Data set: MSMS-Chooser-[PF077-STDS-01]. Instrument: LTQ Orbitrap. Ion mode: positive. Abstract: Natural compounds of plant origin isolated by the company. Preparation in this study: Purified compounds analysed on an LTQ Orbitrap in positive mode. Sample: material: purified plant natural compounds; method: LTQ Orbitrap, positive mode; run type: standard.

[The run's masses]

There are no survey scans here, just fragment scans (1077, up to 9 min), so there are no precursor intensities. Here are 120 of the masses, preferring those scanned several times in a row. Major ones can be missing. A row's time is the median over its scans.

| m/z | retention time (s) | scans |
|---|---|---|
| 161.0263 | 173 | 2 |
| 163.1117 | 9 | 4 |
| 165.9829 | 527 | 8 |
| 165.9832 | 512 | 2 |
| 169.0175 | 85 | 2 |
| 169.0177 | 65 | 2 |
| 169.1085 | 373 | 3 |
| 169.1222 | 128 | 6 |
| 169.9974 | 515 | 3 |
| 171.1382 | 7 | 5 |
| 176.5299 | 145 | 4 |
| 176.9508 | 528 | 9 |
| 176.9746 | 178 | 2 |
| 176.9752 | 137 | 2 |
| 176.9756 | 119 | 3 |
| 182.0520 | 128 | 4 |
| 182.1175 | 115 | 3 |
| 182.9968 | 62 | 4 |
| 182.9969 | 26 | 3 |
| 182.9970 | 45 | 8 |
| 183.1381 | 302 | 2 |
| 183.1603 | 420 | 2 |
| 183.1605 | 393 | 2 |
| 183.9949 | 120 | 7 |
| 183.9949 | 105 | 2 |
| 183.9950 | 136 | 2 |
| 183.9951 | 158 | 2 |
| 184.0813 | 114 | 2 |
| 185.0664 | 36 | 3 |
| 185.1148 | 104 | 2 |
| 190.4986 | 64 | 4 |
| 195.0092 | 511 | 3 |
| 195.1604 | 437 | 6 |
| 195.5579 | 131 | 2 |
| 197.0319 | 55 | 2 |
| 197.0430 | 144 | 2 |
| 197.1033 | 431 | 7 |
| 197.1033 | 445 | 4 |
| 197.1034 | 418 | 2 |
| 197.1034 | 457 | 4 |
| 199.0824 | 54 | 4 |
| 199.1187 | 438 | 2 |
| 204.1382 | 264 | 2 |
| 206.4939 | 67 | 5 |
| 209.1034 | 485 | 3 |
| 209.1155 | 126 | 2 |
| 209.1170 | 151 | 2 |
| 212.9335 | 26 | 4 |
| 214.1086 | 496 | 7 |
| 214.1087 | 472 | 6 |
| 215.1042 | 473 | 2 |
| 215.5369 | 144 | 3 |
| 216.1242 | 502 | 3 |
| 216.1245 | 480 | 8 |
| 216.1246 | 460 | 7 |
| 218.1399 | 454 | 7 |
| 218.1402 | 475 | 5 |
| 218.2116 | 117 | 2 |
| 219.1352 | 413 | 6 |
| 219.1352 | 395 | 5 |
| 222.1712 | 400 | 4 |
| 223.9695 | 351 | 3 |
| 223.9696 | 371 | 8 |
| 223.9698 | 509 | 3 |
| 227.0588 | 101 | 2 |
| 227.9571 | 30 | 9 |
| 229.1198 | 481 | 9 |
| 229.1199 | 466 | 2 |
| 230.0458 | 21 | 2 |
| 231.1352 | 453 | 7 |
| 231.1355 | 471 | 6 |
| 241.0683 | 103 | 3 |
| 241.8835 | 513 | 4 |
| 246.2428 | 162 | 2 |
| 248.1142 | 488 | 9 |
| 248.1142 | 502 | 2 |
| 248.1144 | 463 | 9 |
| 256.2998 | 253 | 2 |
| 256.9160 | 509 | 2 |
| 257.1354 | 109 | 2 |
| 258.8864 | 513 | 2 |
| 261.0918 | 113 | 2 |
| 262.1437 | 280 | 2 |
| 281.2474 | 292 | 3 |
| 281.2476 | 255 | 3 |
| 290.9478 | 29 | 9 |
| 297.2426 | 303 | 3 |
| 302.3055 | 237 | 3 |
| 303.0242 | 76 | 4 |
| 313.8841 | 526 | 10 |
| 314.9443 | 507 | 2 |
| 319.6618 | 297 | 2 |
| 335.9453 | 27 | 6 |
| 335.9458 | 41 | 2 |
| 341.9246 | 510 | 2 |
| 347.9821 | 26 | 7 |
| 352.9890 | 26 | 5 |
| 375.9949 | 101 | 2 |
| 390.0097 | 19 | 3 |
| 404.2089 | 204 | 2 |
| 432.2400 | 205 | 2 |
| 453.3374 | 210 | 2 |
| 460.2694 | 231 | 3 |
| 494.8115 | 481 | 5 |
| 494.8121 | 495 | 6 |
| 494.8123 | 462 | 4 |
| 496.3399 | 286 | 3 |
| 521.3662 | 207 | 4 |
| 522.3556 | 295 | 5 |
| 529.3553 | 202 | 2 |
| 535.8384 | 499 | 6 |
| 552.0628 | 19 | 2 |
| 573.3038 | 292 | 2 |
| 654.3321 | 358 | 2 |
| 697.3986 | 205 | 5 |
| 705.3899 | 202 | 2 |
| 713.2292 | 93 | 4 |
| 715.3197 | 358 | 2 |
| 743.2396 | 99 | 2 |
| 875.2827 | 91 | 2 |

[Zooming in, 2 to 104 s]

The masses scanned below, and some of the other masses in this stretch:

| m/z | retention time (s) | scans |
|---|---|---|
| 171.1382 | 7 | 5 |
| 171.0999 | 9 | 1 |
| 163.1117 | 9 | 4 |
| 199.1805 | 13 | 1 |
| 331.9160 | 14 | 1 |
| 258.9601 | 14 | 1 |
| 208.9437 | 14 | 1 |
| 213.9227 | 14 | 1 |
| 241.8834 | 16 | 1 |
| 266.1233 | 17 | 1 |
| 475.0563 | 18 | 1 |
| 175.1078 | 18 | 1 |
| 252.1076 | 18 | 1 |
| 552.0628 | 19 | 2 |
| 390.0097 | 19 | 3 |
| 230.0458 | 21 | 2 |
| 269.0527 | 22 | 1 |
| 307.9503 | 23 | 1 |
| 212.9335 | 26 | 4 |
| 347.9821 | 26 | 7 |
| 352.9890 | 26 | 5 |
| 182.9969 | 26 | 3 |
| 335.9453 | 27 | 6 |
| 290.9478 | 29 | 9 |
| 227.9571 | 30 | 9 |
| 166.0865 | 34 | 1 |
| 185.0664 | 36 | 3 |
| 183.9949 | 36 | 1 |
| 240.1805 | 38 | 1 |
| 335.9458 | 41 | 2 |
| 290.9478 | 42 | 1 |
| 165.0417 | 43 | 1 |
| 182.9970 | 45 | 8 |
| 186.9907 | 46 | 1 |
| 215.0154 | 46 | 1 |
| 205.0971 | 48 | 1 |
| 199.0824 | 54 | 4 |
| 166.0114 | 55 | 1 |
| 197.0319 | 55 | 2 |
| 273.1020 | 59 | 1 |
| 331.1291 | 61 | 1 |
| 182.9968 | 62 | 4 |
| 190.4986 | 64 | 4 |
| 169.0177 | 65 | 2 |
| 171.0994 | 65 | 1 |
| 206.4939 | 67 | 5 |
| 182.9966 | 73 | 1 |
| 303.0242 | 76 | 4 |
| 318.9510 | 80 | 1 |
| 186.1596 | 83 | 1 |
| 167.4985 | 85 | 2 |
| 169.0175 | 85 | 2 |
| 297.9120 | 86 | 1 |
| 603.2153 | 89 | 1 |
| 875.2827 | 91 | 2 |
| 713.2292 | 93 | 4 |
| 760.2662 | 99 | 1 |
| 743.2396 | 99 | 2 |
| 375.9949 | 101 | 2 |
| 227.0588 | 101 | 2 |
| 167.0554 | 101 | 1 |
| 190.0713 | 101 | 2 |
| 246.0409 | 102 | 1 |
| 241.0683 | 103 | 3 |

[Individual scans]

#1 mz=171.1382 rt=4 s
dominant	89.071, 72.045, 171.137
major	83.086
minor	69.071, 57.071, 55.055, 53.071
Ion C10H19O2+, likely [M+H]+ of C10H18O2; structure open.

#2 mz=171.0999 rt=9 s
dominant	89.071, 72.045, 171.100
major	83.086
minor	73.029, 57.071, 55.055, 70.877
Composition C9H15O3+; not identified further. A better scan would help confirm this.

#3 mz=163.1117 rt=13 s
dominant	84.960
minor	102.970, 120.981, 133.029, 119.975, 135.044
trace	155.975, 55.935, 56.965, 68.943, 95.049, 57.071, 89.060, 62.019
Best ion formula, uncertain: C11H15O+. The call may need more than this one scan. Much of the strong signal is not assigned to this ion.

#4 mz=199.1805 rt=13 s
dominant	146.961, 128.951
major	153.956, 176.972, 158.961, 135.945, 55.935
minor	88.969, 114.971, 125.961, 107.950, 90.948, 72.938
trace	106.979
Reads as inorganic or metal-containing ion. Estimated probability 0.80.

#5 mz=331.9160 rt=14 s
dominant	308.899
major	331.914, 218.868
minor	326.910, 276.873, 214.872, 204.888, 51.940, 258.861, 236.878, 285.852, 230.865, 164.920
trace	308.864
Reads as inorganic or metal-containing ion. Estimated probability 0.80.

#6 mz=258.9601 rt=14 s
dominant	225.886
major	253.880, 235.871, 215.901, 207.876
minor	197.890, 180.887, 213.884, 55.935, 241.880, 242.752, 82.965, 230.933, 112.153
Reads as inorganic or metal-containing ion. Estimated probability 0.80.

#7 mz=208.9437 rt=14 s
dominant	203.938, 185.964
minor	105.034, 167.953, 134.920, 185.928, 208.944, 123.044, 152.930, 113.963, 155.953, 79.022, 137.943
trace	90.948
Reads as inorganic or metal-containing ion. Estimated probability 0.80.

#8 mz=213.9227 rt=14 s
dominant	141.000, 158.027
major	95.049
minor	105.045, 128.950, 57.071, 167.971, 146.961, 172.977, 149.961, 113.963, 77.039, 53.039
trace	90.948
No annotation.

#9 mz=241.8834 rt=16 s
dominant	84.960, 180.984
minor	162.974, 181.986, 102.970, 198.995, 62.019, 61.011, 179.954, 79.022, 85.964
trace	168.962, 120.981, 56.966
Reads as inorganic or metal-containing ion. Estimated probability 0.80.

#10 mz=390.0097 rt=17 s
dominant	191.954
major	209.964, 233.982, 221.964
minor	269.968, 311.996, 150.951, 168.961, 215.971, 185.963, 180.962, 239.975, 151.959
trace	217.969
Reads as inorganic or metal-containing ion. Estimated probability 0.80.

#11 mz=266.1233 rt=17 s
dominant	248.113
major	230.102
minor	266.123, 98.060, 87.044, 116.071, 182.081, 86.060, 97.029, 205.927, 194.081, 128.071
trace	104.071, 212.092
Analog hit: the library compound | O=CC(NCC(O)CO)C(O)C(O)C(O)CO | [M+H]+ | delta +12.0000 | +C. (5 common, 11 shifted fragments) So [M+H]+ of C10H19NO7. Treat the relationship as a lead only.
Assigned peaks: m/z 86.060 C4H8NO+; m/z 97.029 C5H5O2+; m/z 98.060 C5H8NO+; m/z 104.071 C4H10NO2+; m/z 116.071 C5H10NO2+; m/z 128.071 C6H10NO2+; m/z 182.081 C9H12NO3+; m/z 194.081 C10H12NO3+; m/z 212.092 C10H14NO4+; m/z 230.102 C10H16NO5+; m/z 248.113 C10H18NO6+; m/z 266.123 C10H20NO7+ precursor

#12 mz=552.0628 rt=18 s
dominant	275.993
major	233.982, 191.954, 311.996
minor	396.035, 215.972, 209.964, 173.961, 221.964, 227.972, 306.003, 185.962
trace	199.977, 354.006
Reads as inorganic or metal-containing ion. Estimated probability 0.80.

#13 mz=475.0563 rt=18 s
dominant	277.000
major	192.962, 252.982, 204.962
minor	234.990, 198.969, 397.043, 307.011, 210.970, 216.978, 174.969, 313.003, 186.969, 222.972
Reads as inorganic or metal-containing ion. Estimated probability 0.80.

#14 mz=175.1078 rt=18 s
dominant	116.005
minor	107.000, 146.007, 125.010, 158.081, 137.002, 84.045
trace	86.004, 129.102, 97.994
Best ion formula, uncertain: C7H15N2O3+. Much of the strong signal is not assigned to this ion.

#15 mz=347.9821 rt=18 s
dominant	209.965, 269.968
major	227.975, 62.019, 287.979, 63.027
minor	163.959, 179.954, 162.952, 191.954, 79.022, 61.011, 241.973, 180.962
Reads as inorganic or metal-containing ion. Estimated probability 0.80.

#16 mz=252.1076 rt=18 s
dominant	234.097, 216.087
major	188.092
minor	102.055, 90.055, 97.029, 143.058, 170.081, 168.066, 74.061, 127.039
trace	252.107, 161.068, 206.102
Ion C9H18NO7+, likely [M+H]+ of C9H17NO7; structure open. Estimated probability 0.99. Class: Carboxylic acids and derivatives.
Structure candidates for C9H17NO7 [M+H]+, most likely first: N-(1-Deoxy-1-fructosyl)alanine, CC(NCC1(O)OC(CO)C(O)C1O)C(=O)O: 17%; N-(1-deoxy-fructopyranos-1-yl)-alanine betaine, CC(NCC1(O)OCC(O)C(O)C1O)C(=O)O: 11%; CC(NCC(=O)C(O)C(O)C(O)CO)C(=O)O: 6%; CC(NC(C=O)C(O)C(O)C(O)CO)C(=O)O: 4%; CC(NC1(CO)OCC(O)C(O)C1O)C(=O)O: 4%; other: 58%
Assigned peaks: m/z 74.061 C3H8NO+; m/z 90.055 C3H8NO2+; m/z 97.029 C5H5O2+; m/z 102.055 C4H8NO2+; m/z 127.039 C6H7O3+; m/z 168.066 C8H10NO3+; m/z 170.081 C8H12NO3+; m/z 188.092 C8H14NO4+; m/z 206.102 C8H16NO5+; m/z 216.087 C9H14NO5+; m/z 234.097 C9H16NO6+; m/z 252.107 C9H18NO7+ precursor

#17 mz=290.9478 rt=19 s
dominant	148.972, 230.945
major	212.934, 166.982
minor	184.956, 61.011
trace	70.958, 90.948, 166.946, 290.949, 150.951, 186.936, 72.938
Reads as inorganic or metal-containing ion. Estimated probability 0.80.

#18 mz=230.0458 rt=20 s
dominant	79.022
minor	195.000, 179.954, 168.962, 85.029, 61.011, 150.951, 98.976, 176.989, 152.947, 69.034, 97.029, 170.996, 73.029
Fragments with one fitting formula: 73.029 C3H5O2+.

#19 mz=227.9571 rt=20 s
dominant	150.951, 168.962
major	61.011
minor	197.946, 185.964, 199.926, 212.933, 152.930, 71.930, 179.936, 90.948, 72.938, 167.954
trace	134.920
Reads as inorganic or metal-containing ion. Estimated probability 0.80.

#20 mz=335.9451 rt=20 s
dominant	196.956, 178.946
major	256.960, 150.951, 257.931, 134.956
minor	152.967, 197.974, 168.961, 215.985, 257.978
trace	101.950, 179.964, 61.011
Reads as inorganic or metal-containing ion. Estimated probability 0.80.

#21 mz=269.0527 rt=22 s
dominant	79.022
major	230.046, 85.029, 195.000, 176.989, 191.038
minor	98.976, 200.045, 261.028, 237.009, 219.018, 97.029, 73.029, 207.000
Reads as metal adduct ion. Estimated probability 0.53.

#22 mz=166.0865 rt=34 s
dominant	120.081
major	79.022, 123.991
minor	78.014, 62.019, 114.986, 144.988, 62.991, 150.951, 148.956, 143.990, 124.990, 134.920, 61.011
Tentatively Phenylalanine, NC(Cc1ccccc1)C(=O)O (C9H11NO2, [M+H]+). Much of the strong signal is not assigned to this ion.

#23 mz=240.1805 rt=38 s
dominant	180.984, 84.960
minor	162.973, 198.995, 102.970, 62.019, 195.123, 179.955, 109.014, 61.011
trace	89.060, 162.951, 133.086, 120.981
Best ion formula, uncertain: C10H26NO5+. The call may need more than this one scan. Much of the strong signal is not assigned to this ion.

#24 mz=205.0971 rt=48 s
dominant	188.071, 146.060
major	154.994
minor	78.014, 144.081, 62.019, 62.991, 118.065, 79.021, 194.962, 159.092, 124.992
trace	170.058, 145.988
[M+H]+ of C11H12N2O2, probably Tryptophan, NC(Cc1c[nH]c2ccccc12)C(=O)O. Estimated probability 0.80. Class: Indoles and derivatives.
Structure candidates for C11H12N2O2 [M+H]+, most likely first: Tryptophan, NC(Cc1c[nH]c2ccccc12)C(=O)O: 80%; other: 20%
Assigned peaks: m/z 118.065 C8H8N+ (*c1c[nH]c2ccccc12); m/z 144.081 C10H10N+; m/z 146.060 C9H8NO+; m/z 159.092 C10H11N2+ tryptophan immonium; m/z 170.058 C11H8NO+; m/z 188.071 C11H10NO2+

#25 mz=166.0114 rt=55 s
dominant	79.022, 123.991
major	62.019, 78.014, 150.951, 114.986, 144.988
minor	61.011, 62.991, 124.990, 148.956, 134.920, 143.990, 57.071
No annotation.

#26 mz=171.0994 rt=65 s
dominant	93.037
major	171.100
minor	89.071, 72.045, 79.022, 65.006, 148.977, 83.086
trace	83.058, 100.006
Unknown.

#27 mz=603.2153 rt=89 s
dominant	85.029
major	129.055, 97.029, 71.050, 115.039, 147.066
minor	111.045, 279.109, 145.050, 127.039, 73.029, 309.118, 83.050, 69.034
Composition C23H39O18+; not identified further. Estimated probability 0.98. Class: Organooxygen compounds.
Assigned peaks: m/z 69.034 C4H5O+; m/z 71.050 C4H7O+; m/z 73.029 C3H5O2+; m/z 83.050 C5H7O+; m/z 85.029 C4H5O2+; m/z 97.029 C5H5O2+; m/z 111.045 C6H7O2+; m/z 115.039 C5H7O3+; m/z 127.039 C6H7O3+; m/z 129.055 C6H9O3+; m/z 145.050 C6H9O4+; m/z 147.066 C6H11O4+; m/z 279.109 C11H19O8+; m/z 309.118 C12H21O9+

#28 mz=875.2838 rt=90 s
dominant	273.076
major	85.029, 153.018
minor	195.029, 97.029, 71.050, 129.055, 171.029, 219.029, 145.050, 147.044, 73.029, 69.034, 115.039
Tentatively CC1OC(OC2C(Oc3cc(O)c4c(c3)OC(c3ccc(O)cc3)CC4=O)OC(COC3OCC(O)C(O)C3O)C(O)C2O)C(OC2OC(CO)C(O)C(O)C2O)C(O)C1O or a related isomer (C38H50O23, [M+H]+). Estimated probability 0.52. Class: Flavonoids.
Structure candidates for C38H50O23 [M+H]+, most likely first: CC1OC(OC2C(Oc3cc(O)c4c(c3)OC(c3ccc(O)cc3)CC4=O)OC(COC3OCC(O)C(O)C3O)C(O)C2O)C(OC2OC(CO)C(O)C(O)C2O)C(O)C1O: 10%; other: 90%
Assigned peaks: m/z 69.034 C4H5O+; m/z 71.050 C4H7O+; m/z 73.029 C3H5O2+; m/z 85.029 C4H5O2+; m/z 97.029 C5H5O2+; m/z 115.039 C5H7O3+; m/z 129.055 C6H9O3+; m/z 145.050 C6H9O4+; m/z 147.044 C9H7O2+; m/z 153.018 C7H5O4+; m/z 171.029 C7H7O5+; m/z 195.029 C9H7O5+; m/z 219.029 C11H7O5+; m/z 273.076 C15H13O5+

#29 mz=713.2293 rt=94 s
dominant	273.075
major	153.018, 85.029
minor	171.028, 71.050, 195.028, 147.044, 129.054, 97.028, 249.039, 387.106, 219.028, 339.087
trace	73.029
Ion C32H41O18+, likely [M+H]+ of C32H40O18; structure open. Estimated probability 0.97. Class: Flavonoids.
Structure candidates for C32H40O18 [M+H]+, most likely first: CC1OC(OC2C(O)C(COC3OCC(O)C(O)C3O)OC(Oc3cc(O)c4c(c3)OC(c3ccc(O)cc3)CC4=O)C2O)C(O)C(O)C1O: 8%; Theaflavanoside II, CC1OC(OC2C(Oc3cc(O)c4c(c3)OC(c3ccc(O)cc3)CC4=O)OC(COC3OCC(O)C(O)C3O)C(O)C2O)C(O)C(O)C1O: 5%; other: 87%
Assigned peaks: m/z 71.050 C4H7O+; m/z 73.029 C3H5O2+; m/z 85.029 C4H5O2+; m/z 97.028 C5H5O2+; m/z 129.054 C6H9O3+; m/z 147.044 C9H7O2+; m/z 153.018 C7H5O4+; m/z 171.028 C7H7O5+; m/z 195.028 C9H7O5+; m/z 219.028 C11H7O5+; m/z 249.039 C12H9O6+; m/z 273.075 C15H13O5+; m/z 339.087 C19H15O6+; m/z 387.106 C20H19O8+

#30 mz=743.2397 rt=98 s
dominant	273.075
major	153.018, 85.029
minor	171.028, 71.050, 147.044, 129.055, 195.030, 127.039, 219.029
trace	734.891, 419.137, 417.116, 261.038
Tentatively CC1OC(OC2C(Oc3cc(O)c4c(c3)OC(c3ccc(O)cc3)CC4=O)OC(CO)C(O)C2O)C(OC2OC(CO)C(O)C(O)C2O)C(O)C1O or a related isomer (C33H42O19, [M+H]+). Estimated probability 0.52. Class: Flavonoids.
Assigned peaks: m/z 71.050 C4H7O+; m/z 85.029 C4H5O2+; m/z 127.039 C6H7O3+; m/z 129.055 C6H9O3+; m/z 147.044 C9H7O2+; m/z 153.018 C7H5O4+; m/z 171.028 C7H7O5+; m/z 195.030 C9H7O5+; m/z 219.029 C11H7O5+; m/z 261.038 C13H9O6+; m/z 273.075 C15H13O5+; m/z 417.116 C21H21O9+

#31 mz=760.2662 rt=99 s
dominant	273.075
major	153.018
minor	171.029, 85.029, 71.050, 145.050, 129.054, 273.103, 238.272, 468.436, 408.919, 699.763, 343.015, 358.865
Elutes with scan 30, and the two masses fit one molecule, C33H42O19, as [M+H]+ there and [M+NH4]+ here. The ion is then C33H46NO19+.
Structure candidates for C33H42O19 [M+NH4]+, most likely first: CC1OC(OCC2OC(Oc3cc(O)c4c(c3)OC(c3ccc(OC5OC(CO)C(O)C(O)C5O)cc3)CC4=O)C(O)C(O)C2O)C(O)C(O)C1O: 9%; CC1OC(OC2C(Oc3cc(O)c4c(c3)OC(c3ccc(OC5OC(CO)C(O)C(O)C5O)cc3)CC4=O)OC(CO)C(O)C2O)C(O)C(O)C1O: 8%; CC1OC(OC2C(Oc3cc(O)c4c(c3)OC(c3ccc(O)cc3)CC4=O)OC(CO)C(O)C2O)C(O)C(O)C1OC1OC(CO)C(O)C(O)C1O: 5%; CC1OC(OCC2OC(Oc3cc(O)c4c(c3)OC(c3ccc(O)cc3)CC4=O)C(OC3OC(CO)C(O)C(O)C3O)C(O)C2O)C(O)C(O)C1O (in silico): 3%; other: 75%
Assigned peaks: m/z 71.050 C4H7O+; m/z 85.029 C4H5O2+; m/z 129.054 C6H9O3+; m/z 145.050 C6H9O4+; m/z 153.018 C7H5O4+; m/z 171.029 C7H7O5+; m/z 273.075 C15H13O5+; m/z 343.015 C9H11O14+

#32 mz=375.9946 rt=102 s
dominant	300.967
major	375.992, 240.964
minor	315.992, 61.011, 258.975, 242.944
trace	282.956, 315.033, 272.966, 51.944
Reads as inorganic or metal-containing ion. Estimated probability 0.80.

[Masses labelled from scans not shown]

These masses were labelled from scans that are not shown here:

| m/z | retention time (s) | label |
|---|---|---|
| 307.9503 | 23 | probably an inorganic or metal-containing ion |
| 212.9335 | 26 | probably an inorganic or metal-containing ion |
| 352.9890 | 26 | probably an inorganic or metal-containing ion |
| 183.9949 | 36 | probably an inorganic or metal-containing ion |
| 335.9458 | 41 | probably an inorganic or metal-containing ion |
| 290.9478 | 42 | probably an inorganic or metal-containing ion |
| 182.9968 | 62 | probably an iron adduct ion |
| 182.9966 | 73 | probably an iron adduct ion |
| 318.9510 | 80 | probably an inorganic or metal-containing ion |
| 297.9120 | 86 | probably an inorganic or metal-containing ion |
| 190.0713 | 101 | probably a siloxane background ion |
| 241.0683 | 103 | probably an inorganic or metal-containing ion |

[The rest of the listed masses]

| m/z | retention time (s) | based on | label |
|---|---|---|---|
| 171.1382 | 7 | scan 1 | probably C10H18O2 [M+H]+ |
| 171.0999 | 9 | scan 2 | probably C9H15O3+ |
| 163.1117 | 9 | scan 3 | tentatively C11H15O+ (the spectrum may be mixed) |
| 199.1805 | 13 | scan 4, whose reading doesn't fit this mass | unknown |
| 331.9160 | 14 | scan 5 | probably an inorganic or metal-containing ion |
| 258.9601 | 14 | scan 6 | probably an inorganic or metal-containing ion |
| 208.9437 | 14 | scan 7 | probably an inorganic or metal-containing ion |
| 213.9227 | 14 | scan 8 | unknown |
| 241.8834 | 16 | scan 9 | probably an inorganic or metal-containing ion |
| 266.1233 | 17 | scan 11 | probably C10H19NO7 [M+H]+ |
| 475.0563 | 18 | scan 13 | probably an inorganic or metal-containing ion |
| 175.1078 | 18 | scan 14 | tentatively C7H15N2O3+ (the spectrum may be mixed) |
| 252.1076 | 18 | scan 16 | probably C9H17NO7 [M+H]+ |
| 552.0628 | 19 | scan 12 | probably an inorganic or metal-containing ion |
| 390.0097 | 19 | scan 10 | probably an inorganic or metal-containing ion |
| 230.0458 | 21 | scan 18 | unknown |
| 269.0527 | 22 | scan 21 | probably a metal adduct ion |
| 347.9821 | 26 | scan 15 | probably an inorganic or metal-containing ion |
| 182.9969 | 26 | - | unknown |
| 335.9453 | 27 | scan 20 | probably an inorganic or metal-containing ion |
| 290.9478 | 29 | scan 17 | probably an inorganic or metal-containing ion |
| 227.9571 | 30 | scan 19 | probably an inorganic or metal-containing ion |
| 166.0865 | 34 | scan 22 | tentatively Phenylalanine, C9H11NO2 [M+H]+ (the spectrum may be mixed) |
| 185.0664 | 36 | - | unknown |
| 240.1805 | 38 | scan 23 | tentatively C10H26NO5+ (the spectrum may be mixed) |
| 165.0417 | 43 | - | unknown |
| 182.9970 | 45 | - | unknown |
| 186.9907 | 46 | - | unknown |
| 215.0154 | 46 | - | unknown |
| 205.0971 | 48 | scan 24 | likely Tryptophan, C11H12N2O2 [M+H]+ |
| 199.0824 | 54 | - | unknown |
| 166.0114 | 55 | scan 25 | unknown |
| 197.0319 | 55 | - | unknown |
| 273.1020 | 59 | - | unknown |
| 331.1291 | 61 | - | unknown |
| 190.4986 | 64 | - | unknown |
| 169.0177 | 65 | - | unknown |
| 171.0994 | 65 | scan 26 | unknown |
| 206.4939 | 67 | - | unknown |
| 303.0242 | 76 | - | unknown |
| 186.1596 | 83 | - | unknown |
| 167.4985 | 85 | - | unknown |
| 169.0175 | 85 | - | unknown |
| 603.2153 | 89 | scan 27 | C23H39O18+ |
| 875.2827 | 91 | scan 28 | tentatively CC1OC(OC2C(Oc3cc(O)c4c(c3)OC(c3ccc(O)cc3)CC4=O)OC(COC3OCC(O)C(O)C3O)C(O)C2O)C(OC2OC(CO)C(O)C(O)C2O)C(O)C1O or an isomer, C38H50O23 [M+H]+ |
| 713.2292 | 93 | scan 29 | probably C32H40O18 [M+H]+ |
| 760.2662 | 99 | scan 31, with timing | probably [M+NH4]+ of the molecule that gives 743.2396 (C33H42O19) |
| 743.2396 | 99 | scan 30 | tentatively CC1OC(OC2C(Oc3cc(O)c4c(c3)OC(c3ccc(O)cc3)CC4=O)OC(CO)C(O)C2O)C(OC2OC(CO)C(O)C(O)C2O)C(O)C1O or an isomer, C33H42O19 [M+H]+ |
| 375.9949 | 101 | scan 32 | probably an inorganic or metal-containing ion |
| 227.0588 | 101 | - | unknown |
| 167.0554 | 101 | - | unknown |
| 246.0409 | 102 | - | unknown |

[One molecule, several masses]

- At 99 s, 2 masses probably come from one molecule, tentatively CC1OC(OC2C(Oc3cc(O)c4c(c3)OC(c3ccc(O)cc3)CC4=O)OC(CO)C(O)C2O)C(OC2OC(CO)C(O)C(O)C2O)C(O)C1O or an isomer (C33H42O19): 743.2396 [M+H]+ and 760.2662 [M+NH4]+.